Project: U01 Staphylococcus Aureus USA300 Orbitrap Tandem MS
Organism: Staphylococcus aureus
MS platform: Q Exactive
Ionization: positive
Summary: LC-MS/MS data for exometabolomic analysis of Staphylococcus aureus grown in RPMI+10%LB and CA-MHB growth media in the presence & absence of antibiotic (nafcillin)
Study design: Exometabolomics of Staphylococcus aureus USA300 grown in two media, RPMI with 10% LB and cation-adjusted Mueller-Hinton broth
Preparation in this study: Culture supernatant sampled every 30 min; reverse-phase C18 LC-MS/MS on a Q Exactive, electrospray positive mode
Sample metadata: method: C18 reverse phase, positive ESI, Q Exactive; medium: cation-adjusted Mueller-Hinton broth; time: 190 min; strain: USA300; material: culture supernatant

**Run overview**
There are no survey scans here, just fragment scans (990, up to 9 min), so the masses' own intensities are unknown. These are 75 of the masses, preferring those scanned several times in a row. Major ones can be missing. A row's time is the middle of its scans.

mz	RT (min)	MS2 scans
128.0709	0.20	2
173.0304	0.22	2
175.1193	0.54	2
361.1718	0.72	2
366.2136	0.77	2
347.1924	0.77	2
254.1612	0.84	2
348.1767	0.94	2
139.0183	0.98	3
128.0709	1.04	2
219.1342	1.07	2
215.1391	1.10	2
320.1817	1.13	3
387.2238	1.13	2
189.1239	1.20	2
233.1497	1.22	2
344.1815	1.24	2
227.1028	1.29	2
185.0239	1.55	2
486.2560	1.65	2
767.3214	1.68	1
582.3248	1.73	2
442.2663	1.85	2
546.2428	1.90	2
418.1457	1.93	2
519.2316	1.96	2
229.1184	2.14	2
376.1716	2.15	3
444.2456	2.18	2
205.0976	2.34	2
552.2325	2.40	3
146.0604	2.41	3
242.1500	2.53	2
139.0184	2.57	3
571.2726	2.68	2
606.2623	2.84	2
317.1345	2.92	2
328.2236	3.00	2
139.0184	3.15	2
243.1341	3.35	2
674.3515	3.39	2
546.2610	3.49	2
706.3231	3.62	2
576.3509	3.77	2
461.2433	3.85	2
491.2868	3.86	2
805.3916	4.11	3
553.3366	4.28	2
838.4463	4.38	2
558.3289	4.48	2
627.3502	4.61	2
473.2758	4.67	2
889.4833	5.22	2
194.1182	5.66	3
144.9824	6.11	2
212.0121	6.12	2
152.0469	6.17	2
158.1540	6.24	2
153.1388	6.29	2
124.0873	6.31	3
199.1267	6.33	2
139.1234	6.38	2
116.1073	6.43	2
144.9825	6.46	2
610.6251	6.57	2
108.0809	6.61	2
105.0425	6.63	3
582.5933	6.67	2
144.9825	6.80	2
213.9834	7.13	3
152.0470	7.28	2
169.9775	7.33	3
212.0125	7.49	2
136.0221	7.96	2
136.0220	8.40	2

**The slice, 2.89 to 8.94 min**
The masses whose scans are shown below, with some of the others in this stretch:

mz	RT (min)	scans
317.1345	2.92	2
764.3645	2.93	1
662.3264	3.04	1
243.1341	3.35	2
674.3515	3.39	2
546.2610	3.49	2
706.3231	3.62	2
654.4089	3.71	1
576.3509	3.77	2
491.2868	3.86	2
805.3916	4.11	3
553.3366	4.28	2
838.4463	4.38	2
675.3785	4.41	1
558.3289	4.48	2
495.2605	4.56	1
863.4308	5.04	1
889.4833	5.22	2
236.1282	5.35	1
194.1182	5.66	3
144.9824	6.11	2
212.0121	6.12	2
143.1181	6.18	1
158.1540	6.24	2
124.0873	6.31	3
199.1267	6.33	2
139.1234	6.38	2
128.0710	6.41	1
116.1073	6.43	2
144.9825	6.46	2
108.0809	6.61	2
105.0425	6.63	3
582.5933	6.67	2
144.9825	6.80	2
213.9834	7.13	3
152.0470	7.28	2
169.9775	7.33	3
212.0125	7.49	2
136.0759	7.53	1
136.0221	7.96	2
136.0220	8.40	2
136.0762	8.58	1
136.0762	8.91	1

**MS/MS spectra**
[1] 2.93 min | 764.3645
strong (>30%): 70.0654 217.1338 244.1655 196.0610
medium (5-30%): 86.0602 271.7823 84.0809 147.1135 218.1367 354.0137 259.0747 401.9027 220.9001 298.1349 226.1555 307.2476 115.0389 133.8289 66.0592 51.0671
Low-mass fragments fit 147.1135 C6H15N2O2+, 115.0389 C5H7O3+, 86.0602 C4H8NO+, 84.0809 C5H10N+, 70.0654 C4H8N+. No formula scored well. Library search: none.

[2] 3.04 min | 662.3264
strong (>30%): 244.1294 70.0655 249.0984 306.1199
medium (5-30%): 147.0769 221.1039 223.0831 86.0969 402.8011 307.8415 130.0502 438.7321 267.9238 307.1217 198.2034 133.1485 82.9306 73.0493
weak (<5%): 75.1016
C29H44N9O9+; most likely C29H43N9O9 as [M+H]+. No structure assigned.
Peak formulas, by exact mass:
  244.1294 C10H18N3O4+
  223.0831 C9H11N4O3+
  221.1039 C10H13N4O2+
  147.0769 C5H11N2O3+
  130.0502 C5H8NO3+
  86.0969 C5H12N+
  70.0655 C4H8N+
Candidates for C29H43N9O9 [M+H]+, with the chance of each:
  CCC(C)C(NC(=O)CNC(=O)C(Cc1cnc[nH]1)NC(=O)C1CCC(=O)N1)C(=O)N1CCCC1C(=O)NC(CCC(N)=O)C(=O)O (in silico): 0.08
  CC(C)CC(NC(=O)CNC(=O)C(Cc1cnc[nH]1)NC(=O)C1CCC(=O)N1)C(=O)N1CCCC1C(=O)NC(CCC(N)=O)C(=O)O (in silico): 0.03
  something else: 0.89

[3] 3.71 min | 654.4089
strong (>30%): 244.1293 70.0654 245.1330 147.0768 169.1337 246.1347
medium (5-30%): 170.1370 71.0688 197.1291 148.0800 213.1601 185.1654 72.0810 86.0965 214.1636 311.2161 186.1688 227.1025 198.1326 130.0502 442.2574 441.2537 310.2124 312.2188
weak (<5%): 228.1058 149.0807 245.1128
Low-mass fragments fit 169.1337 C9H17N2O+, 147.0768 C5H11N2O3+, 130.0502 C5H8NO3+, 86.0965 C5H12N+, 72.0810 C4H10N+, 70.0654 C4H8N+. No formula scored well. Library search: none.

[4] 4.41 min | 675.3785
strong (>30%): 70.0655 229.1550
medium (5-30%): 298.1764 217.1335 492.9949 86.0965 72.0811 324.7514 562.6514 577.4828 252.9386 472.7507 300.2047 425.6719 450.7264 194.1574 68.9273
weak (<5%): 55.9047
Low-mass fragments fit 86.0965 C5H12N+, 72.0811 C4H10N+, 70.0655 C4H8N+. No formula scored well. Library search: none.

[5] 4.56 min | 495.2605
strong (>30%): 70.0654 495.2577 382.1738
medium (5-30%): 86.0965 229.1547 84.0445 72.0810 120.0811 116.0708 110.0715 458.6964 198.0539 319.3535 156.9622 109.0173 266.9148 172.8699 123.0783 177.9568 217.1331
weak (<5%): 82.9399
C25H36N4NaO5+; most likely C25H36N4O5 as [M+Na]+. No structure assigned. This ion alone may not settle the call.
Peak formulas, by exact mass:
  495.2577 C25H36N4NaO5+ precursor
  382.1738 C19H25N3NaO4+
  229.1547 C11H21N2O3+
  217.1331 C13H17N2O+
  123.0783 C6H12NaO+
  120.0811 C8H10N+
  116.0708 C5H10NO2+
  110.0715 C5H8N3+
  86.0965 C5H12N+
  84.0445 C4H6NO+
  72.0810 C4H10N+
  70.0654 C4H8N+

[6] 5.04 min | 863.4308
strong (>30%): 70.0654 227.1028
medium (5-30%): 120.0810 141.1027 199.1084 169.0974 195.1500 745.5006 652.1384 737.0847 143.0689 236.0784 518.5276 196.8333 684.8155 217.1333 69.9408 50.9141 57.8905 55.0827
C43H59N8O11+; most likely C43H58N8O11 as [M+H]+. No structure assigned. Class: Polypeptides.
Peak formulas, by exact mass:
  236.0784 C9H10N5O3+
  227.1028 C10H15N2O4+
  217.1333 C13H17N2O+
  199.1084 C9H15N2O3+
  195.1500 C11H19N2O+
  169.0974 C8H13N2O2+
  141.1027 C7H13N2O+
  120.0810 C8H10N+
  70.0654 C4H8N+

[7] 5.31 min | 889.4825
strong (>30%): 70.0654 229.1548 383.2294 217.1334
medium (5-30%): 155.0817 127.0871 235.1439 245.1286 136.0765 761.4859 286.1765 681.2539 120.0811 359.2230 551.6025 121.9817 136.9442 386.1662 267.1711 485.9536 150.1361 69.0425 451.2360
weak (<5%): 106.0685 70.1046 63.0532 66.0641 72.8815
[M+H]+ of C46H64N8O10; a weak lead is CCC(C)C(NC(=O)C1CCCN1C(=O)CNC(=O)C1CCCN1C(=O)C(Cc1ccccc1)NC(=O)C1CCCN1C(=O)C(Cc1ccc(O)cc1)NC(=O)C(N)C(C)C)C(=O)O or something close to it.
Peak formulas, by exact mass:
  286.1765 C13H24N3O4+
  267.1711 C14H23N2O3+
  245.1286 C14H17N2O2+
  235.1439 C13H19N2O2+
  229.1548 C11H21N2O3+
  217.1334 C13H17N2O+
  155.0817 C7H11N2O2+
  136.0765 C8H10NO+
  127.0871 C6H11N2O+
  120.0811 C8H10N+
  70.0654 C4H8N+
Candidates for C46H64N8O10 [M+H]+, with the chance of each:
  CCC(C)C(NC(=O)C1CCCN1C(=O)CNC(=O)C1CCCN1C(=O)C(Cc1ccccc1)NC(=O)C1CCCN1C(=O)C(Cc1ccc(O)cc1)NC(=O)C(N)C(C)C)C(=O)O: 0.23
  CCC(C)C(NC(=O)C1CCCN1C(=O)CNC(=O)C1CCCN1C(=O)C(Cc1ccccc1)NC(=O)C1CCCN1C(=O)C(NC(=O)C(N)Cc1ccc(O)cc1)C(C)C)C(=O)O (in silico): 0.03
  something else: 0.74

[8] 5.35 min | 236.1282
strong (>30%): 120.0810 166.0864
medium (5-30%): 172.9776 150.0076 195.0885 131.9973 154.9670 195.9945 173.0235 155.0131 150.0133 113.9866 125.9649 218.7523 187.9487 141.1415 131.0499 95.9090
Tentatively Phe-C4:0, CCCC(=O)NC(Cc1ccccc1)C(=O)O (C13H17NO3, [M+H]+).
Peak formulas, by exact mass:
  195.0885 C10H13NO3+•
  166.0864 C9H12NO2+
  131.0499 C9H7O+
  120.0810 C8H10N+
Candidates for C13H17NO3 [M+H]+, with the chance of each:
  Phe-C4:0, CCCC(=O)NC(Cc1ccccc1)C(=O)O: 0.68
  2-(2-methylpropanoylamino)-3-phenylpropanoic acid, CC(C)C(=O)NC(Cc1ccccc1)C(=O)O: 0.08
  something else: 0.24

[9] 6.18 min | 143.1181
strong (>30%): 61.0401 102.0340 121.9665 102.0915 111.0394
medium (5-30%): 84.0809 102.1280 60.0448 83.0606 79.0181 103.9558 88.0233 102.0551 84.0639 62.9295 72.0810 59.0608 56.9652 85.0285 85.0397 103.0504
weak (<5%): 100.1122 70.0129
The ion is C7H15N2O+. Much of the strong signal is not assigned to this ion.

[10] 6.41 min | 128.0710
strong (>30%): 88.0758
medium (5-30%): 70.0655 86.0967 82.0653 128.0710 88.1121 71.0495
The ion is C6H10NO2+.
Peak formulas, by exact mass:
  128.0710 C6H10NO2+ precursor
  82.0653 C5H8N+
  71.0495 C4H7O+
  70.0655 C4H8N+

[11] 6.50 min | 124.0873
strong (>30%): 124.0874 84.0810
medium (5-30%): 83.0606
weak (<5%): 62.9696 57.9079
The ion is C6H10N3+.
Peak formulas, by exact mass:
  124.0874 C6H10N3+ precursor
  84.0810 C5H10N+
  83.0606 C4H7N2+
Candidates for C6H9N3 [M+H]+, with the chance of each:
  N-(2-ethenyliminoethylidene)ethanimidamide, C=CN=CC=NC(C)=N: 0.07
  2,4,6-trimethyl-1,3,5-triazine, Cc1nc(C)nc(C)n1: 0.04
  something else: 0.89

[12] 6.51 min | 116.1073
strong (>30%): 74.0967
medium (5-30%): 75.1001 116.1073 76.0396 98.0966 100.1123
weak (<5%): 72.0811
The ion is C6H14NO+.
Peak formulas, by exact mass:
  116.1073 C6H14NO+ precursor
  98.0966 C6H12N+
  74.0967 C4H12N+
  72.0811 C4H10N+

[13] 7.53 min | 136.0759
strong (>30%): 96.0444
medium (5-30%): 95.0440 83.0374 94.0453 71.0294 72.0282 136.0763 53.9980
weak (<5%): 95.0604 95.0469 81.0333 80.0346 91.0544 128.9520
The ion is C8H10NO+.
Peak formulas, by exact mass:
  136.0763 C8H10NO+ precursor
  96.0444 C5H6NO+
  53.9980 C2NO+

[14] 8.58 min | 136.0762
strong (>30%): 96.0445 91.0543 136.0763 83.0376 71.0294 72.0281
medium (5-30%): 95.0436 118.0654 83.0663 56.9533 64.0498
The ion is C8H10NO+.
Peak formulas, by exact mass:
  136.0763 C8H10NO+ precursor
  118.0654 C8H8N+
  96.0445 C5H6NO+
  91.0543 C7H7+

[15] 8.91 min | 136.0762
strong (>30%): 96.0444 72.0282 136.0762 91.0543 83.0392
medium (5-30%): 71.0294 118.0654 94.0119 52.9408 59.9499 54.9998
The ion is C8H10NO+.
Peak formulas, by exact mass:
  136.0762 C8H10NO+ precursor
  118.0654 C8H8N+
  96.0444 C5H6NO+
  91.0543 C7H7+

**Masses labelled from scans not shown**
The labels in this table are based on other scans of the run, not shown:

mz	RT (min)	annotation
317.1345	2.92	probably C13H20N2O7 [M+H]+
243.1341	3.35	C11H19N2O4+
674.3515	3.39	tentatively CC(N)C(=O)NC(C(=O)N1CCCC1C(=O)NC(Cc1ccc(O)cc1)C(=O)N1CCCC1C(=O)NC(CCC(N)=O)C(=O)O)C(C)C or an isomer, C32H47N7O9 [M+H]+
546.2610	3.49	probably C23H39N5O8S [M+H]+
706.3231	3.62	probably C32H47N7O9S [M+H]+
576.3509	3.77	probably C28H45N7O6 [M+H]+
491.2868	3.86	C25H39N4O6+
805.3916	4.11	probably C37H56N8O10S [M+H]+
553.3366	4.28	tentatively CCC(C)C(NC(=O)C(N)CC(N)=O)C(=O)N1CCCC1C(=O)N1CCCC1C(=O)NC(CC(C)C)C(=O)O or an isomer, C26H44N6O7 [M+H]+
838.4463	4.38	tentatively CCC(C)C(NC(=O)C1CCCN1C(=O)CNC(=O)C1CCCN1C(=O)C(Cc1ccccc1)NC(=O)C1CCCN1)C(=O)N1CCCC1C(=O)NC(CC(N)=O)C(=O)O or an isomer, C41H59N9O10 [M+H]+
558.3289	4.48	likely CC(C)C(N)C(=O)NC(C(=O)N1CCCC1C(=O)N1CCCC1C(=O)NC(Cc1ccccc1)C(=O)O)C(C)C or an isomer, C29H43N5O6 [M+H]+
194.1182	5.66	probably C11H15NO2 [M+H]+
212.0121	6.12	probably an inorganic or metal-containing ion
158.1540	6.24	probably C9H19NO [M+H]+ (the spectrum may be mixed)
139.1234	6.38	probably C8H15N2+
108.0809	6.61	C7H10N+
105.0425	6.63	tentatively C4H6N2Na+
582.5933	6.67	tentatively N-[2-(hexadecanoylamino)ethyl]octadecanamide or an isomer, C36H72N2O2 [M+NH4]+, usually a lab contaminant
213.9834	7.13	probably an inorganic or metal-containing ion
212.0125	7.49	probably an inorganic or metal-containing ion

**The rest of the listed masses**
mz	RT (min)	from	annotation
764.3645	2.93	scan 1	not assigned
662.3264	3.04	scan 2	probably C29H43N9O9 [M+H]+
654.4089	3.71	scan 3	not assigned
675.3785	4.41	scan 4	not assigned
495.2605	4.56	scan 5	probably C25H36N4O5 [M+Na]+
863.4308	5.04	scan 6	probably C43H58N8O11 [M+H]+
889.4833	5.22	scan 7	tentatively CCC(C)C(NC(=O)C1CCCN1C(=O)CNC(=O)C1CCCN1C(=O)C(Cc1ccccc1)NC(=O)C1CCCN1C(=O)C(Cc1ccc(O)cc1)NC(=O)C(N)C(C)C)C(=O)O or an isomer, C46H64N8O10 [M+H]+
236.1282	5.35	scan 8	tentatively Phe-C4:0, C13H17NO3 [M+H]+
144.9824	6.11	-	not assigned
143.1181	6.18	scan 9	probably C7H15N2O+ (the spectrum may be mixed)
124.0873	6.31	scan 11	C6H10N3+
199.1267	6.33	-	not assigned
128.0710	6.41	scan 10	C6H10NO2+
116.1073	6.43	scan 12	C6H14NO+
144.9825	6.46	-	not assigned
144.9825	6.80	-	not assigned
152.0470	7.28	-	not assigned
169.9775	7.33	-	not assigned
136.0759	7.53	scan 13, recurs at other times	C8H10NO+ (perhaps background, or a peak's tail)
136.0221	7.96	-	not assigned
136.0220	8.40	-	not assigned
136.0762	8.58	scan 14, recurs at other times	C8H10NO+ (perhaps background, or a peak's tail)
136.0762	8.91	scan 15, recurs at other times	C8H10NO+ (perhaps background, or a peak's tail)